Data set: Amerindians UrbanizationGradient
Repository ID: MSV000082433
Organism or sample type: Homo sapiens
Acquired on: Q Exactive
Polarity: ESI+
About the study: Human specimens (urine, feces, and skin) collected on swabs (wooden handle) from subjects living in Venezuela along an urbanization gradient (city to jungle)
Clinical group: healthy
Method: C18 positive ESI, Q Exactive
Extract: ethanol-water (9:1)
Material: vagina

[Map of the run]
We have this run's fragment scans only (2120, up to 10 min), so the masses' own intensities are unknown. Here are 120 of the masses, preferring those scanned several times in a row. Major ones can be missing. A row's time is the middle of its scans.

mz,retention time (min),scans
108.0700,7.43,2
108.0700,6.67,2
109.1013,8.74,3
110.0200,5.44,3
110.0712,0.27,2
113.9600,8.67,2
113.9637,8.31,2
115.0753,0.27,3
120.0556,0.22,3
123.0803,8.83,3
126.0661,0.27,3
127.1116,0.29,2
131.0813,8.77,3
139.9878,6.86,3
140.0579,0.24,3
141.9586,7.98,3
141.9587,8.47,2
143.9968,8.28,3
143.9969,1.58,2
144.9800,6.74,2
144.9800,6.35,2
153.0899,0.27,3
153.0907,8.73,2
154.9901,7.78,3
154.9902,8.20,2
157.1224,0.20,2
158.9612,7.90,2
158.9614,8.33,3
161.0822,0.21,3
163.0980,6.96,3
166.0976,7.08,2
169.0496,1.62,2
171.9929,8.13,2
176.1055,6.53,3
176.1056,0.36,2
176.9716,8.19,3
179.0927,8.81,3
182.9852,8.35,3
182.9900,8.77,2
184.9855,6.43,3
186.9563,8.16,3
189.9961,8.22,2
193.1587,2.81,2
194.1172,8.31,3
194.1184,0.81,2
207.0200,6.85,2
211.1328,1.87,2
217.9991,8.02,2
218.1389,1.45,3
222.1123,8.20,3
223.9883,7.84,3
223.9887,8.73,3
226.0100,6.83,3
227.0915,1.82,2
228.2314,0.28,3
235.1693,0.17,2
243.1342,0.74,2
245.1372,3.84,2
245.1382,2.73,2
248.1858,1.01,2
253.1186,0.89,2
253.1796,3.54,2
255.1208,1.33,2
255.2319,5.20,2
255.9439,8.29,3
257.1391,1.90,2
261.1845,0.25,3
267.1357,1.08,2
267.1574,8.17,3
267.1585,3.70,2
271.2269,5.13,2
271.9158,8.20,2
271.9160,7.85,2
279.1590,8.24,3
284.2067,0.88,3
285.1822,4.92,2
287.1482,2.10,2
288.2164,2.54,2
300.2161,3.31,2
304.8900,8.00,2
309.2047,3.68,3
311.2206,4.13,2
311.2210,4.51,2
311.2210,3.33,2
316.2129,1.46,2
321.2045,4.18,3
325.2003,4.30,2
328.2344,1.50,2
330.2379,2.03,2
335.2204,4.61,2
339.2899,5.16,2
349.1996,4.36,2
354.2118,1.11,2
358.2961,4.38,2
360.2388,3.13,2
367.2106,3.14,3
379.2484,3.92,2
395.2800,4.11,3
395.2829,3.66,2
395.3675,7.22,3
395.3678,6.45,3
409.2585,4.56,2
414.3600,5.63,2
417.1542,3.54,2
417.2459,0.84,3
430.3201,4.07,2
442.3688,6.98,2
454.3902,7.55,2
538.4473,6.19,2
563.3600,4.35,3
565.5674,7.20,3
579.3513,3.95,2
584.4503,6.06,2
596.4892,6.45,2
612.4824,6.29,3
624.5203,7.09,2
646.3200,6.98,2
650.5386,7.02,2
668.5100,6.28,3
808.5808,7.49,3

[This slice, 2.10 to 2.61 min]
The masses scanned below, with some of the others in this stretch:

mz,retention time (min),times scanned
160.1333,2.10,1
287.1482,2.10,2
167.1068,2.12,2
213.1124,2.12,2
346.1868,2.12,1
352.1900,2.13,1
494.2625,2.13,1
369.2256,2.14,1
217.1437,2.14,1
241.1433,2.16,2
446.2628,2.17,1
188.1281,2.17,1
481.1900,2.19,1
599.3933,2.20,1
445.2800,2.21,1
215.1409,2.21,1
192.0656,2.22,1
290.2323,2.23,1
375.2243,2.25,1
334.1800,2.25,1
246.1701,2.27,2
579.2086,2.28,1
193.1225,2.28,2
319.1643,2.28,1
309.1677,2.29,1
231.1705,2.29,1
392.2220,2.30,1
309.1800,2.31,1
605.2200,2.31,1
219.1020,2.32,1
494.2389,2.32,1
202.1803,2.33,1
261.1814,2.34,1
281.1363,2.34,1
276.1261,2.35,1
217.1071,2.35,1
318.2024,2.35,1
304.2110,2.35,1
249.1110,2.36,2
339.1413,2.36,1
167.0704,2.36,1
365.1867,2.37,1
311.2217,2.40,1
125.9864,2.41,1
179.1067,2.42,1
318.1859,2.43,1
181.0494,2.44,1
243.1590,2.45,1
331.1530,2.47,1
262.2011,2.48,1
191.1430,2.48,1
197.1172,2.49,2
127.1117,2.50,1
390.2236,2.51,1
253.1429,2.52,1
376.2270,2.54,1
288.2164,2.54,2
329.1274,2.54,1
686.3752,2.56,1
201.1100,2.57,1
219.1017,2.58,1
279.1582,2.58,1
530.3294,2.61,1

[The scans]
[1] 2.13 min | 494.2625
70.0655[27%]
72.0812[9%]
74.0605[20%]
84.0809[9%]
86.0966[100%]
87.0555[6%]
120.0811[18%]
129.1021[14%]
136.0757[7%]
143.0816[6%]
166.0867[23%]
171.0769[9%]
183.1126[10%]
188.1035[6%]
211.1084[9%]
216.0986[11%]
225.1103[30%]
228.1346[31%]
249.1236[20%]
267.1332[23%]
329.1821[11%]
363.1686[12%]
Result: By mass alone: 143.0816 C6H11N2O2+, 120.0811 C8H10N+, 87.0555 C3H7N2O+, 86.0966 C5H12N+, 84.0809 C5H10N+, 74.0605 C3H8NO+, 72.0812 C4H10N+, 70.0655 C4H8N+. Possible markers: 120.0811 (phenylalanine immonium), 86.0966 (leucine or isoleucine immonium), 70.0655 (proline immonium). No formula scored well. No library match.

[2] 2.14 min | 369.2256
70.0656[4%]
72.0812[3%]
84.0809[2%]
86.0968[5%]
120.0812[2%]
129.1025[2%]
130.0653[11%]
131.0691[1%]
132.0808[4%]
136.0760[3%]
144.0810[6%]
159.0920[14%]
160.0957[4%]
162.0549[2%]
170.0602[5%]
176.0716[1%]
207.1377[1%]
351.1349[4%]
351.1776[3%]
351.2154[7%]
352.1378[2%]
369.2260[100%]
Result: Mass differences fit H2O to 351.2154. By mass alone: 159.0920 C10H11N2+, 144.0810 C10H10N+, 136.0760 C8H10NO+, 132.0808 C9H10N+, 130.0653 C9H8N+, 129.1025 C6H13N2O+, 120.0812 C8H10N+, 86.0968 C5H12N+, 84.0809 C5H10N+, 72.0812 C4H10N+, 70.0656 C4H8N+. Possible markers: 159.0920 (tryptophan immonium), 136.0760 (tyrosine immonium), 130.0653 (indole methylene). Ranked ion formulas (unconfirmed): C16H29N6O4+ 0.31. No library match.

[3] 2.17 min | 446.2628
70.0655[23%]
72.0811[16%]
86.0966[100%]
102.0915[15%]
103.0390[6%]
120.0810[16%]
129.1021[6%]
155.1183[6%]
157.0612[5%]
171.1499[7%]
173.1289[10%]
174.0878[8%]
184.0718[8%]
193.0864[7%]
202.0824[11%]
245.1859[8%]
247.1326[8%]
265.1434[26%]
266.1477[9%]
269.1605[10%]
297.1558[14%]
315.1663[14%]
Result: Likely formula C19H35N5O7 ([M+H]+, ion C19H36N5O7+).
Peak formulas, by exact mass: 70.0655 = C4H8N+; 72.0811 = C4H10N+; 86.0966 = C5H12N+; 102.0915 = C5H12NO+; 103.0390 = C4H7O3+; 120.0810 = C8H10N+; 129.1021 = C6H13N2O+; 155.1183 = C8H15N2O+; 157.0612 = C6H9N2O3+; 171.1499 = C9H19N2O+; 173.1289 = C8H17N2O2+; 174.0878 = C6H12N3O3+; 184.0718 = C7H10N3O3+; 193.0864 = C11H13O3+; 202.0824 = C7H12N3O4+; 245.1859 = C12H25N2O3+; 265.1434 = C15H21O4+ (C4H15N5O3 lost); 297.1558 = C13H21N4O4+ (C6H15NO3 lost); 315.1663 = C13H23N4O5+ (C6H13NO2 lost)

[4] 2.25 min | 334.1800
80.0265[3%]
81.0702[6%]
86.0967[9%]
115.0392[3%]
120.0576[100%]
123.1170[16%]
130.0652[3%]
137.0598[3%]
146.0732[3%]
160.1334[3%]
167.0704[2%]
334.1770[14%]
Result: Likely formula C16H28ClNO4 ([M+H]+, ion C16H29ClNO4+).
Possible structures for C16H28ClNO4 [M+H]+ (probability): CC1(C)CC(OC(=O)CCCC(=O)O)CC(C)(C)N1CCCl (in silico): 0.14; not listed: 0.86
Peak formulas, by exact mass: 81.0702 = C6H9+; 86.0967 = C5H12N+; 120.0576 = C5H11ClN+; 123.1170 = C9H15+; 334.1770 = C16H29ClNO4+ (precursor)

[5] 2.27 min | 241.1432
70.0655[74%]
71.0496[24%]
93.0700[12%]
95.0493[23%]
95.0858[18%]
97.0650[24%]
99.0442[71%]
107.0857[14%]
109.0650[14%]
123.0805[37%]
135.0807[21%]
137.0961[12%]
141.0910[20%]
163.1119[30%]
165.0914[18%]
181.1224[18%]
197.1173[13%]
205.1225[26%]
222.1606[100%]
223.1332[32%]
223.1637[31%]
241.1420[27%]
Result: Mass differences fit H2O to 223.1332, 2 H2O to 205.1225, C2H4O2 to 181.1224, C6H10O4 to 95.0858. By mass alone: 163.1119 C11H15O+, 135.0807 C9H11O+, 109.0650 C7H9O+, 107.0857 C8H11+, 99.0442 C5H7O2+, 97.0650 C6H9O+, 95.0858 C7H11+, 95.0493 C6H7O+, 93.0700 C7H9+, 71.0496 C4H7O+, 70.0655 C4H8N+. Possible markers: 70.0655 (proline immonium). No formula scored well. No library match.

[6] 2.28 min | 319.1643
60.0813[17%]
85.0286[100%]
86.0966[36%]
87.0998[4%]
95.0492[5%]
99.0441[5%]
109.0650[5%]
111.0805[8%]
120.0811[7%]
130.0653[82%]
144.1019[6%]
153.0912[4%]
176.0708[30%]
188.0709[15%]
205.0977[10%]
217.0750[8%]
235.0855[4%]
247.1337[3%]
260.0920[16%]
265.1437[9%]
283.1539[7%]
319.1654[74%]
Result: [M+H]+ of C17H22N2O4; best candidate, uncertain: C[N+](C)(C)CC(CC(=O)[O-])OC(=O)Cc1c[nH]c2ccccc12.
Possible structures for C17H22N2O4 [M+H]+ (probability): C[N+](C)(C)CC(CC(=O)[O-])OC(=O)Cc1c[nH]c2ccccc12: 0.67; not listed: 0.33
Peak formulas, by exact mass: 60.0813 = C3H10N+; 85.0286 = C4H5O2+; 86.0966 = C5H12N+; 95.0492 = C6H7O+; 99.0441 = C5H7O2+; 109.0650 = C7H9O+; 111.0805 = C7H11O+; 120.0811 = C8H10N+ (C9H13NO4 lost); 130.0653 = C9H8N+ (C8H15NO4 lost); 144.1019 = C7H14NO2+ (C10H9NO2 lost); 176.0708 = C10H10NO2+ (C7H13NO2 lost); 188.0709 = C11H10NO2+ (C6H13NO2 lost); 205.0977 = C11H13N2O2+ (C6H10O2 lost); 217.0750 = C15H9N2+; 260.0920 = C14H14NO4+ (C3H9N lost); 265.1437 = C15H21O4+ (C2H2N2 lost); 319.1654 = C17H23N2O4+ (precursor)

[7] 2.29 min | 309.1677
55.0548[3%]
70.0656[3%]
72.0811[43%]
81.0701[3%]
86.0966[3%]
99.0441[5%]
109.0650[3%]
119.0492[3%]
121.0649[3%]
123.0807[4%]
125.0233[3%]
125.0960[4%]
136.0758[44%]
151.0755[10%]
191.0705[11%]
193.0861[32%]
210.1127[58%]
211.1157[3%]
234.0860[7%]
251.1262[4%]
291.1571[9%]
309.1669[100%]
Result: Composition C15H26NaO5+; not identified further. This scan alone may not settle the call. Some main peaks are unassigned, so the spectrum may be mixed.

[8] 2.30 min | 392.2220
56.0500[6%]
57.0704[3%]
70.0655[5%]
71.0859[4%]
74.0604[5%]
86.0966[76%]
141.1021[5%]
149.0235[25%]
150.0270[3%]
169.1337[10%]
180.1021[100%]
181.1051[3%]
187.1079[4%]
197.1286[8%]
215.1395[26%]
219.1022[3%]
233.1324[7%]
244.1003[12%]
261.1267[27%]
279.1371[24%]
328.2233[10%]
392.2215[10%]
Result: Likely formula C17H33N3O5S ([M+H]+, ion C17H34N3O5S+).
Peak formulas, by exact mass: 56.0500 = C3H6N+; 70.0655 = C4H8N+; 71.0859 = C5H11+; 74.0604 = C3H8NO+; 86.0966 = C5H12N+; 141.1021 = C7H13N2O+; 149.0235 = C8H5O3+; 169.1337 = C9H17N2O+; 180.1021 = C10H14NO2+; 187.1079 = C8H15N2O3+; 197.1286 = C10H17N2O2+ (C7H17NO3S lost); 215.1395 = C10H19N2O3+ (C7H15NO2S lost); 233.1324 = C10H21N2O2S+ (C7H13NO3 lost); 244.1003 = C11H18NO3S+ (C6H16N2O2 lost); 261.1267 = C11H21N2O3S+ (C6H13NO2 lost); 279.1371 = C11H23N2O4S+ (C6H11NO lost); 328.2233 = C16H30N3O4+ (CH4OS lost); 392.2215 = C17H34N3O5S+ (precursor)

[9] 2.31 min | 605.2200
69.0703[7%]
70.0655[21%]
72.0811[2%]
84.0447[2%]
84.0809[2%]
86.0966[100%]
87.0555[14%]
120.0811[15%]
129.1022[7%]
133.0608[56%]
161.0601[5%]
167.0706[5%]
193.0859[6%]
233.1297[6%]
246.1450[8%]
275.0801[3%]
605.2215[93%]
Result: By mass alone: 120.0811 C8H10N+, 87.0555 C3H7N2O+, 86.0966 C5H12N+, 70.0655 C4H8N+, 69.0703 C5H9+. Possible markers: 120.0811 (phenylalanine immonium), 86.0966 (leucine or isoleucine immonium), 70.0655 (proline immonium). No formula scored well. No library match.

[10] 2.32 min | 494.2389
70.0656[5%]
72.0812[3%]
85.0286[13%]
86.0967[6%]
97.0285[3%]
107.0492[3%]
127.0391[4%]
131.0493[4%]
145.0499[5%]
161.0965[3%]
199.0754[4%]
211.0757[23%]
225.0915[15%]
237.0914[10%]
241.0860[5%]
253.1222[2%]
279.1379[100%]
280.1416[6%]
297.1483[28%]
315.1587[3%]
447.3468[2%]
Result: Likely formula C25H32O9 ([M+NH4]+, ion C25H36NO9+). Some main peaks are unassigned, so the spectrum may be mixed.

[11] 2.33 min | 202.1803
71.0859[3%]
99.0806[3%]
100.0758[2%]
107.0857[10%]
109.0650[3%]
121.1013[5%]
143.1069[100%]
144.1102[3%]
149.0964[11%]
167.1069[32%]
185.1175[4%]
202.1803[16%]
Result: Likely Hexanoylcholine, CCCCCC(=O)OCC[N+](C)(C)C (C11H24NO2, [M]+).
Possible structures for C11H24NO2 [M]+ (probability): Hexanoylcholine, CCCCCC(=O)OCC[N+](C)(C)C: 0.72; not listed: 0.28
Peak formulas, by exact mass: 107.0857 = C8H11+; 143.1069 = C8H15O2+ from *CCOC(=O)CCCCC; 202.1803 = C11H24NO2+ (precursor)

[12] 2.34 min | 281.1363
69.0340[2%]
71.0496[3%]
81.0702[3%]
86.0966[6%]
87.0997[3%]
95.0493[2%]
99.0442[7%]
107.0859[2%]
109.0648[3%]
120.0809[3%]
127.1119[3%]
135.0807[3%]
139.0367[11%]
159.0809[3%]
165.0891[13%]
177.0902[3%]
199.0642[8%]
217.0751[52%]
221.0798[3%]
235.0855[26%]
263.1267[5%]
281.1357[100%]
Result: By mass alone: 127.1119 C8H15O+, 120.0809 C8H10N+, 99.0442 C5H7O2+, 86.0966 C5H12N+, 81.0702 C6H9+, 71.0496 C4H7O+. No formula scored well. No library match.

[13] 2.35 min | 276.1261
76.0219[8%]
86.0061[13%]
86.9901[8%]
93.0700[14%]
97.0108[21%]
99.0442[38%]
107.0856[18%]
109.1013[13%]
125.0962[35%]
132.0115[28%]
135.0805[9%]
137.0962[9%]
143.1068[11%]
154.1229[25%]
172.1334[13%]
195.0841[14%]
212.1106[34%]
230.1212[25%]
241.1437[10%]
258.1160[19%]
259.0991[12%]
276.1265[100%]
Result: [M+H]+ of C12H21NO4S; best candidate, uncertain: 2-(7-carboxyheptyl)-1,3-thiazolidine-4-carboxylic acid, O=C(O)CCCCCCCC1NC(C(=O)O)CS1.
Possible structures for C12H21NO4S [M+H]+ (probability): 2-(7-carboxyheptyl)-1,3-thiazolidine-4-carboxylic acid, O=C(O)CCCCCCCC1NC(C(=O)O)CS1: 0.56; not listed: 0.44
Peak formulas, by exact mass: 76.0219 = C2H6NS+; 86.0061 = C3H4NS+ (C9H18O4 lost); 86.9901 = C3H3OS+ (C9H19NO3 lost); 93.0700 = C7H9+ (C5H13NO4S lost); 97.0108 = C5H5S+ (C7H17NO4 lost); 99.0442 = C5H7O2+ (C7H15NO2S lost); 107.0856 = C8H11+ (C4H11NO4S lost); 109.1013 = C8H13+ (C4H9NO4S lost); 125.0962 = C8H13O+ (C4H9NO3S lost); 132.0115 = C4H6NO2S+ (C8H16O2 lost); 135.0805 = C9H11O+; 137.0962 = C9H13O+ (C3H9NO3S lost); 143.1068 = C8H15O2+ (C4H7NO2S lost); 154.1229 = C9H16NO+ (C3H6O3S lost); 172.1334 = C9H18NO2+ (C3H4O2S lost); 195.0841 = C11H15OS+; 212.1106 = C11H18NOS+ (CH2O2 + H2O lost); 230.1212 = C11H20NO2S+ (CH2O2 lost); 258.1160 = C12H20NO3S+ (H2O lost); 259.0991 = C12H19O4S+ (NH3 lost); 276.1265 = C12H22NO4S+ (precursor)

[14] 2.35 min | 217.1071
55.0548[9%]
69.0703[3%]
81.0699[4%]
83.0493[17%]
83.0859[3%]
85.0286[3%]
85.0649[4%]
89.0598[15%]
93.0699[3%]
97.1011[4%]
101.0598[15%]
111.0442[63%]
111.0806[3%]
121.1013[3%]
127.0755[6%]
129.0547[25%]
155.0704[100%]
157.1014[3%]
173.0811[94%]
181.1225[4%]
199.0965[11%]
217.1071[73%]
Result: [M+H]+ of C10H16O5; best candidate, uncertain: Lactone G (AA-DEG), O=C1CCCCC(=O)OCCOCCO1.
Possible structures for C10H16O5 [M+H]+ (probability): Lactone G (AA-DEG), O=C1CCCCC(=O)OCCOCCO1: 0.61; not listed: 0.39
Peak formulas, by exact mass: 55.0548 = C4H7+ (C6H10O5 lost); 83.0493 = C5H7O+ (C5H10O4 lost); 85.0649 = C5H9O+ (C5H8O4 lost); 89.0598 = C4H9O2+ (C6H8O3 lost); 101.0598 = C5H9O2+ (C5H8O3 lost); 111.0442 = C6H7O2+ (C4H10O3 lost); 127.0755 = C7H11O2+ (C3H6O3 lost); 129.0547 = C6H9O3+ (C4H8O2 lost); 155.0704 = C8H11O3+ (C2H6O2 lost); 173.0811 = C8H13O4+ (C2H4O lost); 199.0965 = C10H15O4+ (H2O lost); 217.1071 = C10H17O5+ (precursor)

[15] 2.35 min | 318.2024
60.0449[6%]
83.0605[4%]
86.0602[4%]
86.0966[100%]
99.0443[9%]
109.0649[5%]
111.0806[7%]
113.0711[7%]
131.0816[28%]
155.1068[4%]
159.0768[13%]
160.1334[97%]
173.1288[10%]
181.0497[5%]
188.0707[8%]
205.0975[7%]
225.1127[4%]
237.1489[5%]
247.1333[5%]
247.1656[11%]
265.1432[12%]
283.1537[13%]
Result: Ranked ion formulas (unconfirmed): C14H28N3O5+ 0.83. The first would be C14H27N3O5 as [M+H]+. Under C14H28N3O5+: fragments: 247.1656 C11H23N2O4+, 225.1127 C12H17O4+, 205.0975 C11H13N2O2+, 173.1288 C8H17N2O2+, 160.1334 C8H18NO2+, 159.0768 C6H11N2O3+, 155.1068 C9H15O2+, 131.0816 C5H11N2O2+, 113.0711 C5H9N2O+, 111.0806 C7H11O+, 109.0649 C7H9O+, 99.0443 C5H7O2+, 86.0966 C5H12N+, 60.0449 C2H6NO+. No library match.

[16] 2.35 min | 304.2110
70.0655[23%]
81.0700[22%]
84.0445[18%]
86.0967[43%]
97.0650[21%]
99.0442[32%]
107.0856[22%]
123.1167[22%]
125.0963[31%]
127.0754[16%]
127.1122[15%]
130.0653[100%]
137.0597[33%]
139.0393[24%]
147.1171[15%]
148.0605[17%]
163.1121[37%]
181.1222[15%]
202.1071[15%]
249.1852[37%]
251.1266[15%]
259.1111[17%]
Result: Tentatively the lipid CAR 8:0;O (C15H29NO5, [M+H]+). This scan alone may not settle the call.
Peak formulas, by exact mass: 70.0655 = C4H8N+; 81.0700 = C6H9+; 84.0445 = C4H6NO+; 86.0967 = C5H12N+; 97.0650 = C6H9O+; 99.0442 = C5H7O2+; 107.0856 = C8H11+; 123.1167 = C9H15+ (C6H15NO5 lost); 125.0963 = C8H13O+ (C7H17NO4 lost); 127.0754 = C7H11O2+ (C8H19NO3 lost); 127.1122 = C8H15O+ (C7H15NO4 lost); 130.0653 = C9H8N+; 137.0597 = C8H9O2+; 139.0393 = C7H7O3+; 147.1171 = C11H15+; 148.0605 = C5H10NO4+ (C10H20O lost); 163.1121 = C11H15O+; 202.1071 = C9H16NO4+ (C6H14O lost)

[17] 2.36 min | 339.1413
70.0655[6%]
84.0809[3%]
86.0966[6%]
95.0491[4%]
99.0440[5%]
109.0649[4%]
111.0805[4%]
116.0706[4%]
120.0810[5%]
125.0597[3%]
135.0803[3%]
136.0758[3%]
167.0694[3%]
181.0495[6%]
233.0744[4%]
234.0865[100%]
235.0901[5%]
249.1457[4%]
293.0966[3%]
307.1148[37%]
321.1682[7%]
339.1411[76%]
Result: Ion formula probably C15H24NaO7+.
Peak formulas, by exact mass: 99.0440 = C5H7O2+; 181.0495 = C9H9O4+; 234.0865 = C11H15NaO4+•; 249.1457 = C13H22NaO3+ (C2H2O4 lost); 307.1148 = C14H20NaO6+ (CH4O lost); 339.1411 = C15H24NaO7+ (precursor)

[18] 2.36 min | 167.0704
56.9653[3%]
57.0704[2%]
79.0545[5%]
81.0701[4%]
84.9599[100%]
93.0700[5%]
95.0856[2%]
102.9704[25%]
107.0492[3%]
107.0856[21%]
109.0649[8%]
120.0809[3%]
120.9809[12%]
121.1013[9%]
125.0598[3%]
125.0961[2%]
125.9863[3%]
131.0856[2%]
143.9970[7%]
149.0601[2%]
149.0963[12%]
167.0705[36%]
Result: Likely formula C9H10O3 ([M+H]+, ion C9H11O3+). Some main peaks are unassigned, so the spectrum may be mixed.

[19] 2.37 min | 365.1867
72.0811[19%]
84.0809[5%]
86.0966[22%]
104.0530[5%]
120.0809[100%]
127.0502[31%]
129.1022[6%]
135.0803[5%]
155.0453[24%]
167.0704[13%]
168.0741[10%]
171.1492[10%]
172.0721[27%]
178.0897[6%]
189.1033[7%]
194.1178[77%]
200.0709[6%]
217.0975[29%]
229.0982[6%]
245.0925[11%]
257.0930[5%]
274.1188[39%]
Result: By mass alone: 155.0453 C6H7N2O3+, 127.0502 C5H7N2O2+, 120.0809 C8H10N+, 86.0966 C5H12N+, 84.0809 C5H10N+, 72.0811 C4H10N+. Possible markers: 120.0809 (phenylalanine immonium), 86.0966 (leucine or isoleucine immonium). No formula scored well. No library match.

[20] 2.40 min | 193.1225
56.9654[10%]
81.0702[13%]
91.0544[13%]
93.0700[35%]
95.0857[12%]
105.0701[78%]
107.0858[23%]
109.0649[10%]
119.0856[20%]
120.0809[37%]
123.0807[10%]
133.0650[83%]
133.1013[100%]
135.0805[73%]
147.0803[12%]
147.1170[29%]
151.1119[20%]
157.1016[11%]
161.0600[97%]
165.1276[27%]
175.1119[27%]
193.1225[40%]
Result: Mass differences fit H2O to 175.1119, CO to 165.1276, C2H2O to 151.1119, CH2O2 to 147.1170. By mass alone: 151.1119 C10H15O+, 147.1170 C11H15+, 123.0807 C8H11O+, 120.0809 C8H10N+, 119.0856 C9H11+, 109.0649 C7H9O+, 107.0858 C8H11+, 105.0701 C8H9+, 95.0857 C7H11+, 93.0700 C7H9+, 91.0544 C7H7+, 81.0702 C6H9+. Possible markers: 120.0809 (phenylalanine immonium). No formula scored well. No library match.

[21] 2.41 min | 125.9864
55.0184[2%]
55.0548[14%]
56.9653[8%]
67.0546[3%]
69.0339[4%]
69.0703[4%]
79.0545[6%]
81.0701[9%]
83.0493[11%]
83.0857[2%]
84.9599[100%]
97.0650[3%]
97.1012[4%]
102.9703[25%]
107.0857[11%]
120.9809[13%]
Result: No formula scored well. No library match.

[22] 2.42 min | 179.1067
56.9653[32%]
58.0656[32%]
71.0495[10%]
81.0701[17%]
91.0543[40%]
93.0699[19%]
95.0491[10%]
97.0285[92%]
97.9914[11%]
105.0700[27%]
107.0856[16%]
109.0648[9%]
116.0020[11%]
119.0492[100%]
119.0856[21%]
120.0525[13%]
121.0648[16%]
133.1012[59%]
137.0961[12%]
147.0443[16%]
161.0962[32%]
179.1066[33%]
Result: Likely formula C11H14O2 ([M+H]+, ion C11H15O2+).
Peak formulas, by exact mass: 71.0495 = C4H7O+ (C7H8O lost); 81.0701 = C6H9+ (C5H6O2 lost); 91.0543 = C7H7+ (C4H8O2 lost); 93.0699 = C7H9+ (C4H6O2 lost); 95.0491 = C6H7O+ (C5H8O lost); 97.0285 = C5H5O2+ (C6H10 lost); 105.0700 = C8H9+ (C3H6O2 lost); 107.0856 = C8H11+ (C3H4O2 lost); 109.0648 = C7H9O+ (C4H6O lost); 119.0492 = C8H7O+ (C3H8O lost); 119.0856 = C9H11+ (C2H4O2 lost); 121.0648 = C8H9O+ (C3H6O lost); 137.0961 = C9H13O+ (C2H2O lost); 161.0962 = C11H13O+ (H2O lost); 179.1066 = C11H15O2+ (precursor)

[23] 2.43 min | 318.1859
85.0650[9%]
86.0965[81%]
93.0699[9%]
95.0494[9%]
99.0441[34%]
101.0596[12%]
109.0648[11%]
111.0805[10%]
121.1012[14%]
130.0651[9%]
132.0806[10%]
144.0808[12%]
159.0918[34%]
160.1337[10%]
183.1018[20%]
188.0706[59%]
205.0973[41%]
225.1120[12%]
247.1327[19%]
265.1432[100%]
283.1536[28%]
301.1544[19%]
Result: By mass alone: 160.1337 C8H18NO2+, 144.0808 C10H10N+, 132.0806 C9H10N+, 130.0651 C9H8N+, 95.0494 C6H7O+, 93.0699 C7H9+, 86.0965 C5H12N+, 85.0650 C5H9O+. Possible markers: 86.0965 (leucine or isoleucine immonium). No formula scored well. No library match.

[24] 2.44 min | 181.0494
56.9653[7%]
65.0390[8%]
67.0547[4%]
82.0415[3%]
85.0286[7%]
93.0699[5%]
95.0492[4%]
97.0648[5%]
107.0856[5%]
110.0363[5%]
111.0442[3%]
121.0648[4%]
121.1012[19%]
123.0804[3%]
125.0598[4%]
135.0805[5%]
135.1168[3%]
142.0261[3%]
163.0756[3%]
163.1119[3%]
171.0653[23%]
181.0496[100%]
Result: [M+H-H2O]+ of C9H10O5; best candidate, uncertain: Syringic acid, COc1cc(C(=O)O)cc(OC)c1O.

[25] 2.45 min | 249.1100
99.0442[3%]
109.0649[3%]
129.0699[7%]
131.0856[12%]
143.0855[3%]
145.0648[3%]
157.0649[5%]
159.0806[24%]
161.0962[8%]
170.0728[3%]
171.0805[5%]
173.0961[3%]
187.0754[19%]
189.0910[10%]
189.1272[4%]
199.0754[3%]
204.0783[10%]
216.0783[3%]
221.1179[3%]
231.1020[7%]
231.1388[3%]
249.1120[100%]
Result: By mass alone: 109.0649 C7H9O+, 99.0442 C5H7O2+. No formula scored well. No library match.

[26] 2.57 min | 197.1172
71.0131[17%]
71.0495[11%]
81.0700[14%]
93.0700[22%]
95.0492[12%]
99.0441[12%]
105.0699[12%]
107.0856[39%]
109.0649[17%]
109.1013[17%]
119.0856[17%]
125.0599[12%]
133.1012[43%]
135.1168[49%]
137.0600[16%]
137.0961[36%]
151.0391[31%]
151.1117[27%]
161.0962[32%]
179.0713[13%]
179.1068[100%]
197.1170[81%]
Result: Likely Loliolide, CC1(C)CC(O)CC2(C)OC(=O)C=C12 (C11H16O3, [M+H]+). Class: Benzofurans.
Possible structures for C11H16O3 [M+H]+ (probability): Loliolide, CC1(C)CC(O)CC2(C)OC(=O)C=C12: 0.81; not listed: 0.19
Peak formulas, by exact mass: 71.0131 = C3H3O2+ (C8H14O lost); 71.0495 = C4H7O+ (C7H10O2 lost); 81.0700 = C6H9+ (C5H8O3 lost); 93.0700 = C7H9+ (C4H8O3 lost); 95.0492 = C6H7O+ (C5H10O2 lost); 99.0441 = C5H7O2+ (C6H10O lost); 105.0699 = C8H9+ (C3H8O3 lost); 107.0856 = C8H11+ (C3H6O3 lost); 109.0649 = C7H9O+ (C4H8O2 lost); 109.1013 = C8H13+ (C3H4O3 lost); 119.0856 = C9H11+ (C2H6O3 lost); 125.0599 = C7H9O2+ (C4H8O lost); 135.1168 = C10H15+ (CH2O3 lost); 137.0600 = C8H9O2+ (C3H8O lost); 137.0961 = C9H13O+ (C2H4O2 lost); 151.1117 = C10H15O+ (CH2O2 lost); 161.0962 = C11H13O+ (2 H2O lost); 179.1068 = C11H15O2+ (H2O lost); 197.1170 = C11H17O3+ (precursor)

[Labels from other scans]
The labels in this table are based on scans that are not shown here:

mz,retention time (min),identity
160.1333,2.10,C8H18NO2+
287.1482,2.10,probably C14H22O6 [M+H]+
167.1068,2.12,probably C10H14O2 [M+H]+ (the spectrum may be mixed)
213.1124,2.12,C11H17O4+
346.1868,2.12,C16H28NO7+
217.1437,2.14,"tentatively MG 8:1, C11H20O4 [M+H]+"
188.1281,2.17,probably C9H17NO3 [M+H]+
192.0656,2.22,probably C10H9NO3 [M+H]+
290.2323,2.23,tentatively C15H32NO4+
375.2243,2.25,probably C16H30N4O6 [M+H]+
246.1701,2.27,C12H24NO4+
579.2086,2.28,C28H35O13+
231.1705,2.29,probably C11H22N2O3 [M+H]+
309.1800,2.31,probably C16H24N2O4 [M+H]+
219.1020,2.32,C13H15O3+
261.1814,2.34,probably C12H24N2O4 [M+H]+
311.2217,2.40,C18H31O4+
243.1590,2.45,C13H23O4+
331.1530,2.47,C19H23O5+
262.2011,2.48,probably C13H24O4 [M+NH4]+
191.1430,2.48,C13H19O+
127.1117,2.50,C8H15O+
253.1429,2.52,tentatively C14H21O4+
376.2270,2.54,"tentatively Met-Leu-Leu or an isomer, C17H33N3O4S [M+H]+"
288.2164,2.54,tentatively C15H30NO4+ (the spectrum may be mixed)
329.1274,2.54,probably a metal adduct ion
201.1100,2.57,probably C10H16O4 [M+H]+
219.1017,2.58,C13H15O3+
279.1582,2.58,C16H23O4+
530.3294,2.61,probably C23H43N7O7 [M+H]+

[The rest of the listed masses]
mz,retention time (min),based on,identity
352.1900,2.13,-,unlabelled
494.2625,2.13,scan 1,unlabelled
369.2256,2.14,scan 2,unlabelled
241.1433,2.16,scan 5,unlabelled
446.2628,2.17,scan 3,probably C19H35N5O7 [M+H]+
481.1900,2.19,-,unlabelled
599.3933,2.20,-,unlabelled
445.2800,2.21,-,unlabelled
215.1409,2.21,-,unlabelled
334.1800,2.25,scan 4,probably C16H28ClNO4 [M+H]+
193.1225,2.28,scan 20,unlabelled
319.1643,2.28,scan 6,"tentatively C[N+](C)(C)CC(CC(=O)[O-])OC(=O)Cc1c[nH]c2ccccc12, C17H22N2O4 [M+H]+"
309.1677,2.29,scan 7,probably C15H26NaO5+ (the spectrum may be mixed)
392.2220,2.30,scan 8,probably C17H33N3O5S [M+H]+
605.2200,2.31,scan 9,unlabelled
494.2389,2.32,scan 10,probably C25H32O9 [M+NH4]+ (the spectrum may be mixed)
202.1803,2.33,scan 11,"likely Hexanoylcholine, C11H24NO2 [M]+"
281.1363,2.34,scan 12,unlabelled
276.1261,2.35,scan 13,"tentatively 2-(7-carboxyheptyl)-1,3-thiazolidine-4-carboxylic acid, C12H21NO4S [M+H]+"
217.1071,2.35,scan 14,"tentatively Lactone G (AA-DEG), C10H16O5 [M+H]+, usually a lab contaminant"
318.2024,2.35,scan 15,unlabelled
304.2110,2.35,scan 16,"tentatively CAR 8:0;O, C15H29NO5 [M+H]+"
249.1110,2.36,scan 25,unlabelled
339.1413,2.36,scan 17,tentatively C15H24NaO7+
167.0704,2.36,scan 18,probably C9H10O3 [M+H]+ (the spectrum may be mixed)
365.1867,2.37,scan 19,unlabelled
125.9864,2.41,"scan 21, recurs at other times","unlabelled (perhaps background, or a peak's tail)"
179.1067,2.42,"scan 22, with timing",probably [M+H-H2O]+ of the molecule that gives 197.1172 (likely Loliolide)
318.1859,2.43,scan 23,unlabelled
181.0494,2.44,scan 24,"tentatively Syringic acid, C9H10O5 [M+H-H2O]+"
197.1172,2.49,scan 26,"likely Loliolide, C11H16O3 [M+H]+"
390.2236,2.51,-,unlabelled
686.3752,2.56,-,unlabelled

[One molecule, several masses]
- At 2.49 min, 2 masses probably come from one molecule, likely Loliolide (C11H16O3): 197.1172 [M+H]+ and 179.1067 [M+H-H2O]+.